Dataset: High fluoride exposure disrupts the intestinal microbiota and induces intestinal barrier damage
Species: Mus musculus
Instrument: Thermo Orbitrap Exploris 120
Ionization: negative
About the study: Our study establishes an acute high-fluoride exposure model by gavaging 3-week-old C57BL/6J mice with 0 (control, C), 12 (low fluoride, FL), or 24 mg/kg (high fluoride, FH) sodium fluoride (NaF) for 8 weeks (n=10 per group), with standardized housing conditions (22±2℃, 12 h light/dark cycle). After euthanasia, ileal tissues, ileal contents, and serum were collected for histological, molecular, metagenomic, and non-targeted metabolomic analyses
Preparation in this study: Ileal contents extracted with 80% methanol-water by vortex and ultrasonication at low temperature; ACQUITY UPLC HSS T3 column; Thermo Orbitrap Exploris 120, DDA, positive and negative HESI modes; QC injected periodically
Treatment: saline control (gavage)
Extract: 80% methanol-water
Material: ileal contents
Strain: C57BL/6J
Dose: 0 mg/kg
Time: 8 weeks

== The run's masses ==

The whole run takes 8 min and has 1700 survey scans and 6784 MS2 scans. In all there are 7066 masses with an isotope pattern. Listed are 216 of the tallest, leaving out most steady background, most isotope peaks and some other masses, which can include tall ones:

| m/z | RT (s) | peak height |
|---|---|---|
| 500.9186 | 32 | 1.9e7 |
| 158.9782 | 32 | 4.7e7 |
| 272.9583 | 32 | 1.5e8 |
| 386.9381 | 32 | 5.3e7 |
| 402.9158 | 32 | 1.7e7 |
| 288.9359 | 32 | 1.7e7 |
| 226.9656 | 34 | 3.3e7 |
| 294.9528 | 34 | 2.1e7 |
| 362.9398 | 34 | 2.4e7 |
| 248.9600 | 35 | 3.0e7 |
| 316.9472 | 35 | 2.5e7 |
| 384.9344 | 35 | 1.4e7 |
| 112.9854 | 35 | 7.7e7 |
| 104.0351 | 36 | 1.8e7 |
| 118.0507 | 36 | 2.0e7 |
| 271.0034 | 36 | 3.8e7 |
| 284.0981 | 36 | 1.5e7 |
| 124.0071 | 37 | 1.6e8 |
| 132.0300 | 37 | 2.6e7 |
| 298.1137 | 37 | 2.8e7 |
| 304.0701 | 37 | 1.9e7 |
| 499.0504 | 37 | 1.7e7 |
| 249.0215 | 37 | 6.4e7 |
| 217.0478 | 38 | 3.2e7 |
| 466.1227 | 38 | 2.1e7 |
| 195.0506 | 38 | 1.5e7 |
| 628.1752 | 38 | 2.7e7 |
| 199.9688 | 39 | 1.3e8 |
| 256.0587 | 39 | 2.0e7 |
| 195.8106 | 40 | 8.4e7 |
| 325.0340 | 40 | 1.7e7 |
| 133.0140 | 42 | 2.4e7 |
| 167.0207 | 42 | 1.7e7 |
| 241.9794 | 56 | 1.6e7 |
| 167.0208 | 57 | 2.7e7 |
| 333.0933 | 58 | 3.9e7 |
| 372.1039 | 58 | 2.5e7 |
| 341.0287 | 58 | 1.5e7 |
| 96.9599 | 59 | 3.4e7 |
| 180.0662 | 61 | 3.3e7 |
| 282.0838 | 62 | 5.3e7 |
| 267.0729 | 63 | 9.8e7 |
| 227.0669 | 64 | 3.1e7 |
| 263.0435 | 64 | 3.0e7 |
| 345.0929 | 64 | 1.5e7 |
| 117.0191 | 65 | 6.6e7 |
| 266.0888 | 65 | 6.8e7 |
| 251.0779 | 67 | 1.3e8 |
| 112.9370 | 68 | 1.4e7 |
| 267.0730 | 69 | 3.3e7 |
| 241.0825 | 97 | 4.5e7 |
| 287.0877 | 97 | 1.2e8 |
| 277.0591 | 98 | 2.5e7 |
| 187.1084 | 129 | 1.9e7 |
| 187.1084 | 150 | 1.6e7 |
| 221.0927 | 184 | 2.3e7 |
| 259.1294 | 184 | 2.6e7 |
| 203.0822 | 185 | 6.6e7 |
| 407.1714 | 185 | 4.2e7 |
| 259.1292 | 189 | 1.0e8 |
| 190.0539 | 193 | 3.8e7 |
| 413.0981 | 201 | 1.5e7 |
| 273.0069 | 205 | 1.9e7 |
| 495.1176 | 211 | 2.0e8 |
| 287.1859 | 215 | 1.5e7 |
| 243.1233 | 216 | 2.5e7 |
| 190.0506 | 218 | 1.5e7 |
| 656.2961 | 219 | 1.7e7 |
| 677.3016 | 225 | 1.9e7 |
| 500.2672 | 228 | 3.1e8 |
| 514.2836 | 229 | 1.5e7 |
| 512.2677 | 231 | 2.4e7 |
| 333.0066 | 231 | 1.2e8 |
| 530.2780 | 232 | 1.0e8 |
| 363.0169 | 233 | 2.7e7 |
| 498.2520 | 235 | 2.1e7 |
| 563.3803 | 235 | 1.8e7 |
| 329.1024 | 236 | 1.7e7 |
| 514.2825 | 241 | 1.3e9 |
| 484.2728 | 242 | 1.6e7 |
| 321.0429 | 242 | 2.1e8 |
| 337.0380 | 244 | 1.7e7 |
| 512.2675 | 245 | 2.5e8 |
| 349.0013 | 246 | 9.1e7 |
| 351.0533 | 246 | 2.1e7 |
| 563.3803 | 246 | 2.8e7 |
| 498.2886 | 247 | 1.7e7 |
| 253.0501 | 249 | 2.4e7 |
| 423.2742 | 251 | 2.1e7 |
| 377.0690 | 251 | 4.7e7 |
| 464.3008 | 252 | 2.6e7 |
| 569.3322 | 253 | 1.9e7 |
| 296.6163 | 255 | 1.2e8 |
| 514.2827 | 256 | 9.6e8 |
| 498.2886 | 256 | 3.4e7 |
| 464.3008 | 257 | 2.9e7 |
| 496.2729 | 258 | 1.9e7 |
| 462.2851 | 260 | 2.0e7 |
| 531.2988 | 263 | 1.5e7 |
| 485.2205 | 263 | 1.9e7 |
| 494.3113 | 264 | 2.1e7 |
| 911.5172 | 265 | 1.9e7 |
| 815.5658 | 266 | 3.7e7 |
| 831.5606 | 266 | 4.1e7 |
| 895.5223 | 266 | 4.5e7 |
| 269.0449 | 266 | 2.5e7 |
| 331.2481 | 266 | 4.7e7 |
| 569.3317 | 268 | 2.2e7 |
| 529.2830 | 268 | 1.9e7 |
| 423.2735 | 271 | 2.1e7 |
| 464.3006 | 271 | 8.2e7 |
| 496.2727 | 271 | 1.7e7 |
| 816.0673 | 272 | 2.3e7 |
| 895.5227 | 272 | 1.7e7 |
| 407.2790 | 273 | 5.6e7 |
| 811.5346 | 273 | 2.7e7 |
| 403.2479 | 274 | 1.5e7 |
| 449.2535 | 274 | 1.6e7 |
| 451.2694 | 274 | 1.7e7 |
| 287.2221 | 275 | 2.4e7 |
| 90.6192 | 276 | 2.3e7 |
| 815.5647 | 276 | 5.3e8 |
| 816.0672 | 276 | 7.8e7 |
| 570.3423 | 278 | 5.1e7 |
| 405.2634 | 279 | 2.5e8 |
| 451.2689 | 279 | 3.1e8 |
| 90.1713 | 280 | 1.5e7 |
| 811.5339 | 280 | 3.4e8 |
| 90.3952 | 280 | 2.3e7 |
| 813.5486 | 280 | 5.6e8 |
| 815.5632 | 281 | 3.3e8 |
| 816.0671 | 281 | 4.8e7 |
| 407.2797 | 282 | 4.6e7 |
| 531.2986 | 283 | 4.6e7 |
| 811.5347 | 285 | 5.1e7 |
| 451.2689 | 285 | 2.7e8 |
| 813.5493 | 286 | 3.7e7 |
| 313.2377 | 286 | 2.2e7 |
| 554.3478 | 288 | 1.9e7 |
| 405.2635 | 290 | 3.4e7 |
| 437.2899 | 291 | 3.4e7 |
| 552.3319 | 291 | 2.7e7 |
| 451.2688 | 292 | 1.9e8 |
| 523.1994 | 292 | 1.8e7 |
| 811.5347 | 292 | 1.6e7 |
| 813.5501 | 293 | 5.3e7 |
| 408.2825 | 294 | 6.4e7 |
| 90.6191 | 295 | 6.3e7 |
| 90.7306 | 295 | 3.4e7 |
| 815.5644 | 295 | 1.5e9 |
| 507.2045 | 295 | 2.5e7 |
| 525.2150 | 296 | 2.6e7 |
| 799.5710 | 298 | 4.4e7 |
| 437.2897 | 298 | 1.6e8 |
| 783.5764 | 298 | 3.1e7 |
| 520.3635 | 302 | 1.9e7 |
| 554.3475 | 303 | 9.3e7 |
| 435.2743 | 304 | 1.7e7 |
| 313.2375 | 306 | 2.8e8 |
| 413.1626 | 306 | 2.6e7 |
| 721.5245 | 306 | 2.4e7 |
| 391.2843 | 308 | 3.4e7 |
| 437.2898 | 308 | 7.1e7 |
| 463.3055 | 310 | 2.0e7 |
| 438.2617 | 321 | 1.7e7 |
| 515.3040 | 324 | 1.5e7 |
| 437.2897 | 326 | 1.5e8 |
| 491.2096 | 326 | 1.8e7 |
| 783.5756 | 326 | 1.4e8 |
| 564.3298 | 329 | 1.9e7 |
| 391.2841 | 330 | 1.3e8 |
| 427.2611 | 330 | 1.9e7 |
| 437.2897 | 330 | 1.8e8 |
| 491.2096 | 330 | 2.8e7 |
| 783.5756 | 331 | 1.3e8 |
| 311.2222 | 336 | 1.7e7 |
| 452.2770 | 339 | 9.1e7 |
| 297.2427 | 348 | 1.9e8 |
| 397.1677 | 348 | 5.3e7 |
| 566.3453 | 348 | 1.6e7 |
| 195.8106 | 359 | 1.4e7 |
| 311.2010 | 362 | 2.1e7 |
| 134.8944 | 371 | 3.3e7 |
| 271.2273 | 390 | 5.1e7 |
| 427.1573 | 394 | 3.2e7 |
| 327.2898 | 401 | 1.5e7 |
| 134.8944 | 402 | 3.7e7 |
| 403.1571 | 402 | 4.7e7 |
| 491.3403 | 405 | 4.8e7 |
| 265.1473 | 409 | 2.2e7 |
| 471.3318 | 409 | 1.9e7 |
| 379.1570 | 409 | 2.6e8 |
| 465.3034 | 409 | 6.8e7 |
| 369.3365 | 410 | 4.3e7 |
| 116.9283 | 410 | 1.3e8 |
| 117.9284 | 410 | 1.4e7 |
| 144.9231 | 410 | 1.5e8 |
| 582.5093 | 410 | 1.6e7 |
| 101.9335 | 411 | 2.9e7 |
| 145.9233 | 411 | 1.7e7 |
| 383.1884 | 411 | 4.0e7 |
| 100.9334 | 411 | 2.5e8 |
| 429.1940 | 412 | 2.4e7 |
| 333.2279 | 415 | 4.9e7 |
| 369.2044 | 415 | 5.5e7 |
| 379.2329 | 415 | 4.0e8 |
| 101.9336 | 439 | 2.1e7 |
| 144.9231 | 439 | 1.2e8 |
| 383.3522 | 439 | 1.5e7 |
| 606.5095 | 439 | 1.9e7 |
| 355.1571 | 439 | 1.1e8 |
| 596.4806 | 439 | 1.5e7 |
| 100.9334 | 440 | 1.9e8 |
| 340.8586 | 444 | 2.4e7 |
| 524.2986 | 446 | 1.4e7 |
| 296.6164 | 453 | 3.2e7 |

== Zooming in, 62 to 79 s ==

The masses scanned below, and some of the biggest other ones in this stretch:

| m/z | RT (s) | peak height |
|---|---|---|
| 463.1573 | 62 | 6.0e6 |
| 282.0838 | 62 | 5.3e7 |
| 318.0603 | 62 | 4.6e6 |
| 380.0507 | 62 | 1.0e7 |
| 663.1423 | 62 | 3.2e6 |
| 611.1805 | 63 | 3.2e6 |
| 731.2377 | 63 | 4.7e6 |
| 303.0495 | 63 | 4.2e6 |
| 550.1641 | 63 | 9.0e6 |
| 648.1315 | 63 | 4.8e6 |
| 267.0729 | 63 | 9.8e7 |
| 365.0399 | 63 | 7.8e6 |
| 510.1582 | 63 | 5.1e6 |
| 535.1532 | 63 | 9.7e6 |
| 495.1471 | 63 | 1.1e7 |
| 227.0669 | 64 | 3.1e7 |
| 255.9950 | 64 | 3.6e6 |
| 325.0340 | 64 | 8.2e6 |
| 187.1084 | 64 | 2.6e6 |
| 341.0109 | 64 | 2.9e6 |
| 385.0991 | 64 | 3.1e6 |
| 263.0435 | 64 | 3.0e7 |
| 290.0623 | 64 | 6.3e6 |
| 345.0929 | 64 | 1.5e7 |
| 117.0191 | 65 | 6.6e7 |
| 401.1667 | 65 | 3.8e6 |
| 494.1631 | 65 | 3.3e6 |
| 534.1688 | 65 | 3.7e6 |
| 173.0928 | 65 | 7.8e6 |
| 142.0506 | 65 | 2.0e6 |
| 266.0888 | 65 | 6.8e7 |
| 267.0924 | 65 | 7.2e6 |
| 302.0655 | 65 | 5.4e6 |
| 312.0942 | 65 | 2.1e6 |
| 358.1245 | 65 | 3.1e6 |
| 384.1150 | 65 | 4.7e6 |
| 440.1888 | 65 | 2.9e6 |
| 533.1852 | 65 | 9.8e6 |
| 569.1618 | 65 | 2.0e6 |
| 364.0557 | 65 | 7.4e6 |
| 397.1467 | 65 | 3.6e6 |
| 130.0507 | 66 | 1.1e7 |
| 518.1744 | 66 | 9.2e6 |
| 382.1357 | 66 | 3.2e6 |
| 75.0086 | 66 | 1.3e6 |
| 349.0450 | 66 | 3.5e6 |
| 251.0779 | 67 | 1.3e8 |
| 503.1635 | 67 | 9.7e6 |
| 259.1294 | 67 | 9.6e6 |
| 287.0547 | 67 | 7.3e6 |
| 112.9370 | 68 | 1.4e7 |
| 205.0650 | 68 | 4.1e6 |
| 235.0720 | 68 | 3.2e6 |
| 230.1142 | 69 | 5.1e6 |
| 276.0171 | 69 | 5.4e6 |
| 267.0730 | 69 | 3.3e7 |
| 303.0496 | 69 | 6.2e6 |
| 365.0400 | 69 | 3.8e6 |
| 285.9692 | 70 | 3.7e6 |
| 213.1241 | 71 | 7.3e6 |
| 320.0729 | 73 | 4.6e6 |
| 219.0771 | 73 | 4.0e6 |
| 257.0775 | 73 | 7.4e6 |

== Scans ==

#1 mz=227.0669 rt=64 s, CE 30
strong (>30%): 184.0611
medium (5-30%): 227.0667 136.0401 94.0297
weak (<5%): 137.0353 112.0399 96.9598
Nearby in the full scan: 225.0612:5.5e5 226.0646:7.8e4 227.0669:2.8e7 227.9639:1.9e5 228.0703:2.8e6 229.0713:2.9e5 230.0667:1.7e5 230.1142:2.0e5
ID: Putatively deoxyuridine (C9H12N2O5, [M-H]-): O=c1nc(O)ccn1C1CC(O)C(CO)O1. Compound class: Nucleosides, nucleotides, and analogues > Pyrimidine nucleosides.
Peaks:
- 227.0667 = precursor
- 184.0611 = C8H10NO4-
- 137.0353 = C6H5N2O2-
- 136.0401 = C7H6NO2-
- 112.0399 = C5H6NO2-
- 94.0297 = C5H4NO-

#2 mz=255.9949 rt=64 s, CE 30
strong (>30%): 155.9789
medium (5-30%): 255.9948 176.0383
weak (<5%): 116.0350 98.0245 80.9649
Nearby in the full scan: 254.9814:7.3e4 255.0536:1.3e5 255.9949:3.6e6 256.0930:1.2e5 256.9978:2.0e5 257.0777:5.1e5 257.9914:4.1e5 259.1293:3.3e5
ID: Ion C6H10NO6S2-, likely [M-H]- of C6H11NO6S2; structure open. Likely class: Fatty Acyls.
Peaks:
- 255.9948 = precursor
- 176.0383 = C6H10NO3S-
- 155.9789 = C2H6NO3S2-
- 98.0245 = C4H4NO2-
Candidates for C6H11NO6S2 [M-H]-, with the chance of each:
- 0.23 O=C(O)CCC(=O)NCCSS(=O)(=O)O (in silico)
- 0.77 none of these

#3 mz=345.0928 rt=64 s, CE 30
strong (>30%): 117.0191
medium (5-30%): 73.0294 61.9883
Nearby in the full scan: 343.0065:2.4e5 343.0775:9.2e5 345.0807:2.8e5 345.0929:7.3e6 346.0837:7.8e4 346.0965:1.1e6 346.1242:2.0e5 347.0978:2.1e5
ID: Ranked ion formulas (unconfirmed): C13H17N2O9- 0.87. Assuming C13H17N2O9-: fragments: 117.0191 C4H5O4-, 73.0294 C3H5O2-. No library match.

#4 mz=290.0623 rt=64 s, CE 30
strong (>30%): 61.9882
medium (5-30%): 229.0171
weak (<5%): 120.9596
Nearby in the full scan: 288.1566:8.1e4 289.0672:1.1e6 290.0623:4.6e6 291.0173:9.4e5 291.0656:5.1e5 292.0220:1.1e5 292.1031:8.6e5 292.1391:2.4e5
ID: Comes out with scan 1, and together they fit one molecule, C9H12N2O5, as [M-H]- there and [M+NO3]- here. Going by this scan only: Ranked ion formulas (unconfirmed): C9H12N3O8- 0.89. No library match.

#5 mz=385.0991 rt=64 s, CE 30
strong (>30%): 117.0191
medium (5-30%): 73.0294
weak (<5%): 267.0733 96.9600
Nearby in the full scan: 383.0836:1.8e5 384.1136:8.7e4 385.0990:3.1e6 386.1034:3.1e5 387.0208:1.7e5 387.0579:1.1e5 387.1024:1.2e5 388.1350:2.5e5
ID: Ranked ion formulas (unconfirmed): C14H25O8S2- 0.29. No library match.

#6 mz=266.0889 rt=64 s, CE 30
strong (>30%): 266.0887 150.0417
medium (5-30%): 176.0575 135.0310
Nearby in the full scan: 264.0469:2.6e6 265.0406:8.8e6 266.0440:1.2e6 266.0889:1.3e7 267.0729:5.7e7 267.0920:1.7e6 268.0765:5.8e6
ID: Ion formula C10H12N5O4-; adduct and structure open.
Peaks:
- 266.0887 = precursor
- 176.0575 = C7H6N5O-
- 150.0417 = C5H4N5O-
- 135.0310 = C5H3N4O-

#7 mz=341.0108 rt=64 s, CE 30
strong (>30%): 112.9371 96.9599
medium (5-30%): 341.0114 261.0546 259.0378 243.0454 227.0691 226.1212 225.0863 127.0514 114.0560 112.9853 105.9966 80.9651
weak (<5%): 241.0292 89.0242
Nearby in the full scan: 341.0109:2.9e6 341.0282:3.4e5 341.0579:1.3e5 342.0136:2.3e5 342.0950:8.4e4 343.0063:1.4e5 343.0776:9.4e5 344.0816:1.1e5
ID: Ranked ion formulas (unconfirmed): C9H13N2O8S2- 0.12. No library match.

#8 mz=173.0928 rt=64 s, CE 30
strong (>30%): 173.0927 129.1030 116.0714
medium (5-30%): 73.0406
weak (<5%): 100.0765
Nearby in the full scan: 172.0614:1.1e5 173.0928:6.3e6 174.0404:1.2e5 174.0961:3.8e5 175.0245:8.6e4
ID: Ion formula C7H13N2O3-; adduct and structure open. Likely class: Carboxylic acids and derivatives.
Peaks:
- 173.0927 = precursor
- 129.1030 = C6H13N2O-
- 116.0714 = C5H10NO2-
- 73.0406 = C2H5N2O-

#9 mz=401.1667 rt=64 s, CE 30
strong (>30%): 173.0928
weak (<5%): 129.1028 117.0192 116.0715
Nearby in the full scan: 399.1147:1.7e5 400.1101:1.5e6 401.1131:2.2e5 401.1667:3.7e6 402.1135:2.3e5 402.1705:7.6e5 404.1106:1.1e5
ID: Ranked ion formulas (unconfirmed): C16H25N4O8- 0.69. If right, neutral C16H26N4O8, [M-H]-. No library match.

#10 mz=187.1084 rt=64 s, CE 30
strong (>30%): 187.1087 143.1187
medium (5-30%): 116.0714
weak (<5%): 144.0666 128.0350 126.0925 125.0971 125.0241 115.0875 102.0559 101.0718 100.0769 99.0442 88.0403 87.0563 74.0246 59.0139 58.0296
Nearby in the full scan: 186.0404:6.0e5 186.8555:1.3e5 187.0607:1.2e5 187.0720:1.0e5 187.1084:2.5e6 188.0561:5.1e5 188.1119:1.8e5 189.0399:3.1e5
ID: Ion formula C8H15N2O3-; adduct and structure open.
Peaks:
- 187.1087 = precursor
- 143.1187 = C7H15N2O-
- 128.0350 = C5H6NO3-
- 116.0714 = C5H10NO2-
- 74.0246 = C2H4NO2-

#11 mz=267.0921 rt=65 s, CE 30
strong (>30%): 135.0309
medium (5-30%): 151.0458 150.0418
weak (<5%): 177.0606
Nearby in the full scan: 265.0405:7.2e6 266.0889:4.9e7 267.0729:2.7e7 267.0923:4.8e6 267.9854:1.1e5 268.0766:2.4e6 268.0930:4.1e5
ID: [M-H]- of C10H13N5O4; a weak lead is 2'-Deoxyguanosine, N=c1nc(O)c2ncn(C3CC(O)C(CO)O3)c2[nH]1 or something close to it. What was isolated is the M+1 isotope of that ion. The spectrum may be mixed.

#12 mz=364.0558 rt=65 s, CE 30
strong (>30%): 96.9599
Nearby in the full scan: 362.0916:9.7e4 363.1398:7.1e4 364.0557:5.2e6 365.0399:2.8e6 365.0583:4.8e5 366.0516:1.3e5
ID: Reads as inorganic or metal-containing ion. This scan alone may not settle the call.

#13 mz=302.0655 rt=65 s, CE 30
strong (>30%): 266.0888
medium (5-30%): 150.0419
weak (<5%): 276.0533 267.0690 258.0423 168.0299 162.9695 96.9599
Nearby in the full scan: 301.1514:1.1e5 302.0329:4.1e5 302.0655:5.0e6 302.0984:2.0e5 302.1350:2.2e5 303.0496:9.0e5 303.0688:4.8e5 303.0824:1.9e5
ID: Elutes with scan 6, and together they fit one molecule, C10H13N5O4, as [M-H]- there and [M+Cl]- here. Tentatively 2'-Deoxyguanosine, N=c1nc(O)c2ncn(C3CC(O)C(CO)O3)c2[nH]1 (C10H13N5O4, [M+Cl]-). Likely class: Purine nucleosides.
Peaks:
- 266.0888 = C10H12N5O4-
- 150.0419 = C5H4N5O-
Candidates for C10H13N5O4 [M+Cl]-, with the chance of each:
- 0.65 2'-Deoxyguanosine, N=c1nc(O)c2ncn(C3CC(O)C(CO)O3)c2[nH]1
- 0.04 Nc1nc(=O)[nH]c2c1ncn2C1CC(O)C(CO)O1
- 0.03 Nc1nc2nn(C3CC(O)C(CO)O3)cc2c(=O)[nH]1
- 0.28 none of these

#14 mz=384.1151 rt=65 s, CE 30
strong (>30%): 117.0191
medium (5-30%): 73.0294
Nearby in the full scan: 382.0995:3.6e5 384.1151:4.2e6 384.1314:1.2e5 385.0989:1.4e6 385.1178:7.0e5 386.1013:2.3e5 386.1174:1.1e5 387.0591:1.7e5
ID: Ranked ion formulas (unconfirmed): C14H26NO7S2- 0.13; C13H22NO12- 0.10. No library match.

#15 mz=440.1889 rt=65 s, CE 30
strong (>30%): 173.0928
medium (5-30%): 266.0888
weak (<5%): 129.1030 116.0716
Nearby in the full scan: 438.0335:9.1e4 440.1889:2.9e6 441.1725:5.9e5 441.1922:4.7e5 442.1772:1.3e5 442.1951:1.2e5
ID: No formula scored well. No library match.

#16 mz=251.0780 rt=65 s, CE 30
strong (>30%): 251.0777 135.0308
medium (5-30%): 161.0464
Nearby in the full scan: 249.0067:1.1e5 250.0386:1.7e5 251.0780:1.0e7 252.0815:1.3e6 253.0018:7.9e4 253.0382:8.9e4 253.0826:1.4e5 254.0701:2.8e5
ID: [M-H]- of C10H12N4O4, probably Deoxyinosine, O=c1[nH]cnc2c1ncn2C1CC(O)C(CO)O1. Likely class: Purine nucleosides.
Peaks:
- 251.0777 = precursor
- 161.0464 = C7H5N4O-
- 135.0308 = C5H3N4O-
Candidates for C10H12N4O4 [M-H]-, with the chance of each:
- 0.75 Deoxyinosine, O=c1[nH]cnc2c1ncn2C1CC(O)C(CO)O1
- 0.25 none of these

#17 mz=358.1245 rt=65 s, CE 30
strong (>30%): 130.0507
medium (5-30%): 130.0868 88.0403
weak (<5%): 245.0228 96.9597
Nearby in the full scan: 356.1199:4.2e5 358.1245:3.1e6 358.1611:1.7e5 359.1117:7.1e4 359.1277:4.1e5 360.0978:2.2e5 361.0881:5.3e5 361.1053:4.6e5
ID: Best ion formula, uncertain: C14H20N3O8-. Another ion of the same compound would help confirm this.
Peaks:
- 130.0868 = C6H12NO2-
- 130.0507 = C5H8NO3-
- 88.0403 = C3H6NO2-

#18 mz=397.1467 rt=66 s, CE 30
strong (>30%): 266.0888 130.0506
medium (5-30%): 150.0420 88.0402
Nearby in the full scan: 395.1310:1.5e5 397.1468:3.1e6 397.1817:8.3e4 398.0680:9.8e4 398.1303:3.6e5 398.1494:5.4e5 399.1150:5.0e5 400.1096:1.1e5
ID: No formula scored well. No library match.

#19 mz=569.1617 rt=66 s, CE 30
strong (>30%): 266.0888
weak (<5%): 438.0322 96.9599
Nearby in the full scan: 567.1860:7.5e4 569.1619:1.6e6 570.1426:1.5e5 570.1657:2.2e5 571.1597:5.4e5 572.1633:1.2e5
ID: Ion formula C20H26ClN10O8-; adduct and structure open. Another ion of the same compound would help confirm this.

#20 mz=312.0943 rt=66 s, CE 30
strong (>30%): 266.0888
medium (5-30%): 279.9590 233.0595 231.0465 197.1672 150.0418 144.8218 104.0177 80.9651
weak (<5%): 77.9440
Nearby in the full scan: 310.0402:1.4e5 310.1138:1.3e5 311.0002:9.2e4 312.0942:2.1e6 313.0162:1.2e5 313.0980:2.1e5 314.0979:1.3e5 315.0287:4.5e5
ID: Appears at about the same time as scan 13, and together they fit one molecule, C10H13N5O4, as [M+Cl]- there and [M+HCOO]- here. The ion is then C11H14N5O6-.
Peaks:
- 266.0888 = C10H12N5O4-
- 150.0418 = C5H4N5O-

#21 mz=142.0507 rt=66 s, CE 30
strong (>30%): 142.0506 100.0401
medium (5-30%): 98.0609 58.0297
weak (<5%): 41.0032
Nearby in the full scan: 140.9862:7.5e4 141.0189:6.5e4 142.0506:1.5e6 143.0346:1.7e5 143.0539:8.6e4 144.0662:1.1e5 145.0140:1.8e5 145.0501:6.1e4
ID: Ion C6H8NO3-, likely [M-H]- of C6H9NO3; structure open. Likely class: Carboxylic acids and derivatives.
Peaks:
- 142.0506 = precursor
- 100.0401 = C4H6NO2-
- 98.0609 = C5H8NO-
- 58.0297 = C2H4NO-
Candidates for C6H9NO3 [M-H]-, with the chance of each:
- 0.18 1-acetylazetidine-2-carboxylic acid, CC(=O)N1CCC1C(=O)O
- 0.06 1-acetamidocyclopropane-1-carboxylic acid, CC(=O)NC1(C(=O)O)CC1
- 0.04 2-acetamidobut-2-enoic acid, CC=C(NC(C)=O)C(=O)O
- 0.72 none of these

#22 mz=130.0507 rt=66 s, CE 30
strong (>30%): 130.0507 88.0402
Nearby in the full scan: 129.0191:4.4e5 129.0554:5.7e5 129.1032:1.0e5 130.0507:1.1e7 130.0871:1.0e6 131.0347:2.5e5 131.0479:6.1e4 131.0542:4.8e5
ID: Ion C5H8NO3-, likely [M-H]- of C5H9NO3; structure open. This scan alone may not settle the call.
Peaks:
- 130.0507 = precursor
- 88.0402 = C3H6NO2-
Candidates for C5H9NO3 [M-H]-, with the chance of each:
- 0.37 N-acetylalanine, CC(=O)NC(C)C(=O)O
- 0.10 2-(1-hydroxyethenylamino)propanoic acid, C=C(O)NC(C)C(=O)O
- 0.09 N-Acetyl-beta-alanine, CC(=O)NCCC(=O)O
- 0.44 none of these

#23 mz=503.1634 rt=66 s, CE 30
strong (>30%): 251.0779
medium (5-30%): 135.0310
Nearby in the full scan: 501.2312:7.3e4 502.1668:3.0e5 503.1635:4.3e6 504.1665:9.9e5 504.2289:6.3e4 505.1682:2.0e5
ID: Comes out with scan 16, and the two masses fit one molecule, C10H12N4O4, as [M-H]- there and [2M-H]- here. That would make the ion C20H23N8O8-.
Peaks:
- 251.0779 = C10H11N4O4-
- 135.0310 = C5H3N4O-

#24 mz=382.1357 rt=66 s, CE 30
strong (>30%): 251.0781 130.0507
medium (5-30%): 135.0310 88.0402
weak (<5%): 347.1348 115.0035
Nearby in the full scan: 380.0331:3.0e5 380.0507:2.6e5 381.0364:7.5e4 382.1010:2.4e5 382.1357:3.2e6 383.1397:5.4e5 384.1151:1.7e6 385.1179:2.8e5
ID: Ranked ion formulas (unconfirmed): C15H28NO6S2- 0.14. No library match.

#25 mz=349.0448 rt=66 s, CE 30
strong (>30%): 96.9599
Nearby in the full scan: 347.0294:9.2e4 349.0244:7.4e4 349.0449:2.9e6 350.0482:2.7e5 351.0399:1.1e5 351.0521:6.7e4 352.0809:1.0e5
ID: Reads as inorganic or metal-containing ion. This scan alone may not settle the call.

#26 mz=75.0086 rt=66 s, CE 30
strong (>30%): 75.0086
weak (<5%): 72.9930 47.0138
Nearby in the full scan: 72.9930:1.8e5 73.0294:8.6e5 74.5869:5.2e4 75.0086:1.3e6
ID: Best ion formula, uncertain: C2H3O3-. May be an in-source fragment.

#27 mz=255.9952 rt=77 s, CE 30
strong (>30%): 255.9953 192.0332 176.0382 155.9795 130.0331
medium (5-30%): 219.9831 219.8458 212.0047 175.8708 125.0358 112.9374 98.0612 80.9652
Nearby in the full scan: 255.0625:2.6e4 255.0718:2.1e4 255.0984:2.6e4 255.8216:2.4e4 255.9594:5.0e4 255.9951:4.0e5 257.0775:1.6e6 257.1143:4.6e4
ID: Ion C6H10NO6S2-, likely [M-H]- of C6H11NO6S2; structure open.
Peaks:
- 255.9953 = precursor
- 212.0047 = C5H10NO4S2-
- 192.0332 = C6H10NO4S-
- 176.0382 = C6H10NO3S-
- 155.9795 = C2H6NO3S2-
- 130.0331 = C5H8NOS-
- 112.9374 = HO3S2-
- 98.0612 = C5H8NO-
- 80.9652 = HO3S-

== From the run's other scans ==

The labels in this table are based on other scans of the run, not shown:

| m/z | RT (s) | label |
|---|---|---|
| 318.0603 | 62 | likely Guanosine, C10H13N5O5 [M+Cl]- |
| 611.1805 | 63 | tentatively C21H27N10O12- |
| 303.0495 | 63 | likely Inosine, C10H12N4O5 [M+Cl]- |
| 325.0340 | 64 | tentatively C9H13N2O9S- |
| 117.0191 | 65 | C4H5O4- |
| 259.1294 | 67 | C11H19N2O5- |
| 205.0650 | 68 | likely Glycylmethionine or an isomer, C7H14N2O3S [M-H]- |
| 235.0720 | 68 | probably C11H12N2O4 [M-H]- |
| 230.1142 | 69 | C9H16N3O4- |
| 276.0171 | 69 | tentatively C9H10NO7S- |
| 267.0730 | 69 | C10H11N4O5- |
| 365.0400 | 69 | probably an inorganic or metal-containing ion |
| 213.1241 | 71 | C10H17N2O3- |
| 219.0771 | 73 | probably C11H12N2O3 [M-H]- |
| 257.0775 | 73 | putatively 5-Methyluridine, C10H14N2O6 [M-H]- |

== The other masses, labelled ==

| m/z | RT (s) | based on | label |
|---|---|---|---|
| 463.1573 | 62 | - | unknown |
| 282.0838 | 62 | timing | probably [M-H]- of the molecule that gives 318.0603 (likely Guanosine) |
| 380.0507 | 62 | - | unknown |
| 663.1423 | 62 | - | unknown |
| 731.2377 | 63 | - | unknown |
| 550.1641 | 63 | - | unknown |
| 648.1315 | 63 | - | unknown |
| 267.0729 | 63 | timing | probably [M-H]- of the molecule that gives 303.0495 (likely Inosine) |
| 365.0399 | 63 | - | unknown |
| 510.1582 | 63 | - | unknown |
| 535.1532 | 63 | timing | probably [2M-H]- of the molecule that gives 303.0495 (likely Inosine) |
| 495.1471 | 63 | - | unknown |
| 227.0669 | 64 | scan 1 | putatively deoxyuridine, C9H12N2O5 [M-H]- |
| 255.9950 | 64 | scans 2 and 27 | probably C6H11NO6S2 [M-H]- |
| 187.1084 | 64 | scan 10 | C8H15N2O3- |
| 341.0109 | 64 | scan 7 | unknown |
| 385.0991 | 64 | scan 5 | unknown |
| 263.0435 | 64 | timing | probably [M+Cl]- of the molecule that gives 227.0669 (putatively deoxyuridine) |
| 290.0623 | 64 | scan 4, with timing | probably [M+NO3]- of the molecule that gives 227.0669 (putatively deoxyuridine) |
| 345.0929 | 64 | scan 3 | unknown |
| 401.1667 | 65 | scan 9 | unknown |
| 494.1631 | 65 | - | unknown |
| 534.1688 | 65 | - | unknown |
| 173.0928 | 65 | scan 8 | C7H13N2O3- |
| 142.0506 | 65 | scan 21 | probably C6H9NO3 [M-H]- |
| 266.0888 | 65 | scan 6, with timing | probably [M-H]- of the molecule that gives 302.0655 (tentatively 2'-Deoxyguanosine) |
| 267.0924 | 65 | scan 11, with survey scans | probably an isotope peak of 266.0888 |
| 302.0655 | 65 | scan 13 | tentatively 2'-Deoxyguanosine, C10H13N5O4 [M+Cl]- |
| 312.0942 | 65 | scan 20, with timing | probably [M+HCOO]- of the molecule that gives 302.0655 (tentatively 2'-Deoxyguanosine) |
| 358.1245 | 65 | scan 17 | tentatively C14H20N3O8- |
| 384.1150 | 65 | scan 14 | unknown |
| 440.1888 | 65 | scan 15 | unknown |
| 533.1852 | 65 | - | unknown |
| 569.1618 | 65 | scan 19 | probably C20H26ClN10O8- |
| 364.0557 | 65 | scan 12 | probably an inorganic or metal-containing ion |
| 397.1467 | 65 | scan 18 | unknown |
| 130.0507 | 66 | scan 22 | probably C5H9NO3 [M-H]- |
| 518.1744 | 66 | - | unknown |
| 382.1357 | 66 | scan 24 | unknown |
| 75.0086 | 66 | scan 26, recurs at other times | tentatively C2H3O3- (perhaps background, or a peak's tail) |
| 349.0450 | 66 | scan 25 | probably an inorganic or metal-containing ion |
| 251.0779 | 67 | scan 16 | likely Deoxyinosine, C10H12N4O4 [M-H]- |
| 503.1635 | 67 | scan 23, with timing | probably [2M-H]- of the molecule that gives 251.0779 (likely Deoxyinosine) |
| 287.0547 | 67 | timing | probably [M+Cl]- of the molecule that gives 251.0779 (likely Deoxyinosine) |
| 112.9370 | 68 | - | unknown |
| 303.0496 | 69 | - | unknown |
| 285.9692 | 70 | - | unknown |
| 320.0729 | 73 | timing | probably [M+NO3]- of the molecule that gives 257.0775 (putatively 5-Methyluridine) |

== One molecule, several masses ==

- At 62 s, 2 masses probably come from one molecule, likely Guanosine (C10H13N5O5): 318.0603 [M+Cl]- and 282.0838 [M-H]-.
- At 63 s, 3 masses probably come from one molecule, likely Inosine (C10H12N4O5): 303.0495 [M+Cl]-, 267.0729 [M-H]- and 535.1532 [2M-H]-.
- At 64 s, 3 masses probably come from one molecule, putatively deoxyuridine (C9H12N2O5): 227.0669 [M-H]-, 263.0435 [M+Cl]- and 290.0623 [M+NO3]-.
- At 65 s, 3 masses probably come from one molecule, tentatively 2'-Deoxyguanosine (C10H13N5O4): 302.0655 [M+Cl]-, 266.0888 [M-H]- and 312.0942 [M+HCOO]-.
- At 67 s, 3 masses probably come from one molecule, likely Deoxyinosine (C10H12N4O4): 251.0779 [M-H]-, 287.0547 [M+Cl]- and 503.1635 [2M-H]-.
- At 73 s, 2 masses probably come from one molecule, putatively 5-Methyluridine (C10H14N2O6): 257.0775 [M-H]- and 320.0729 [M+NO3]-.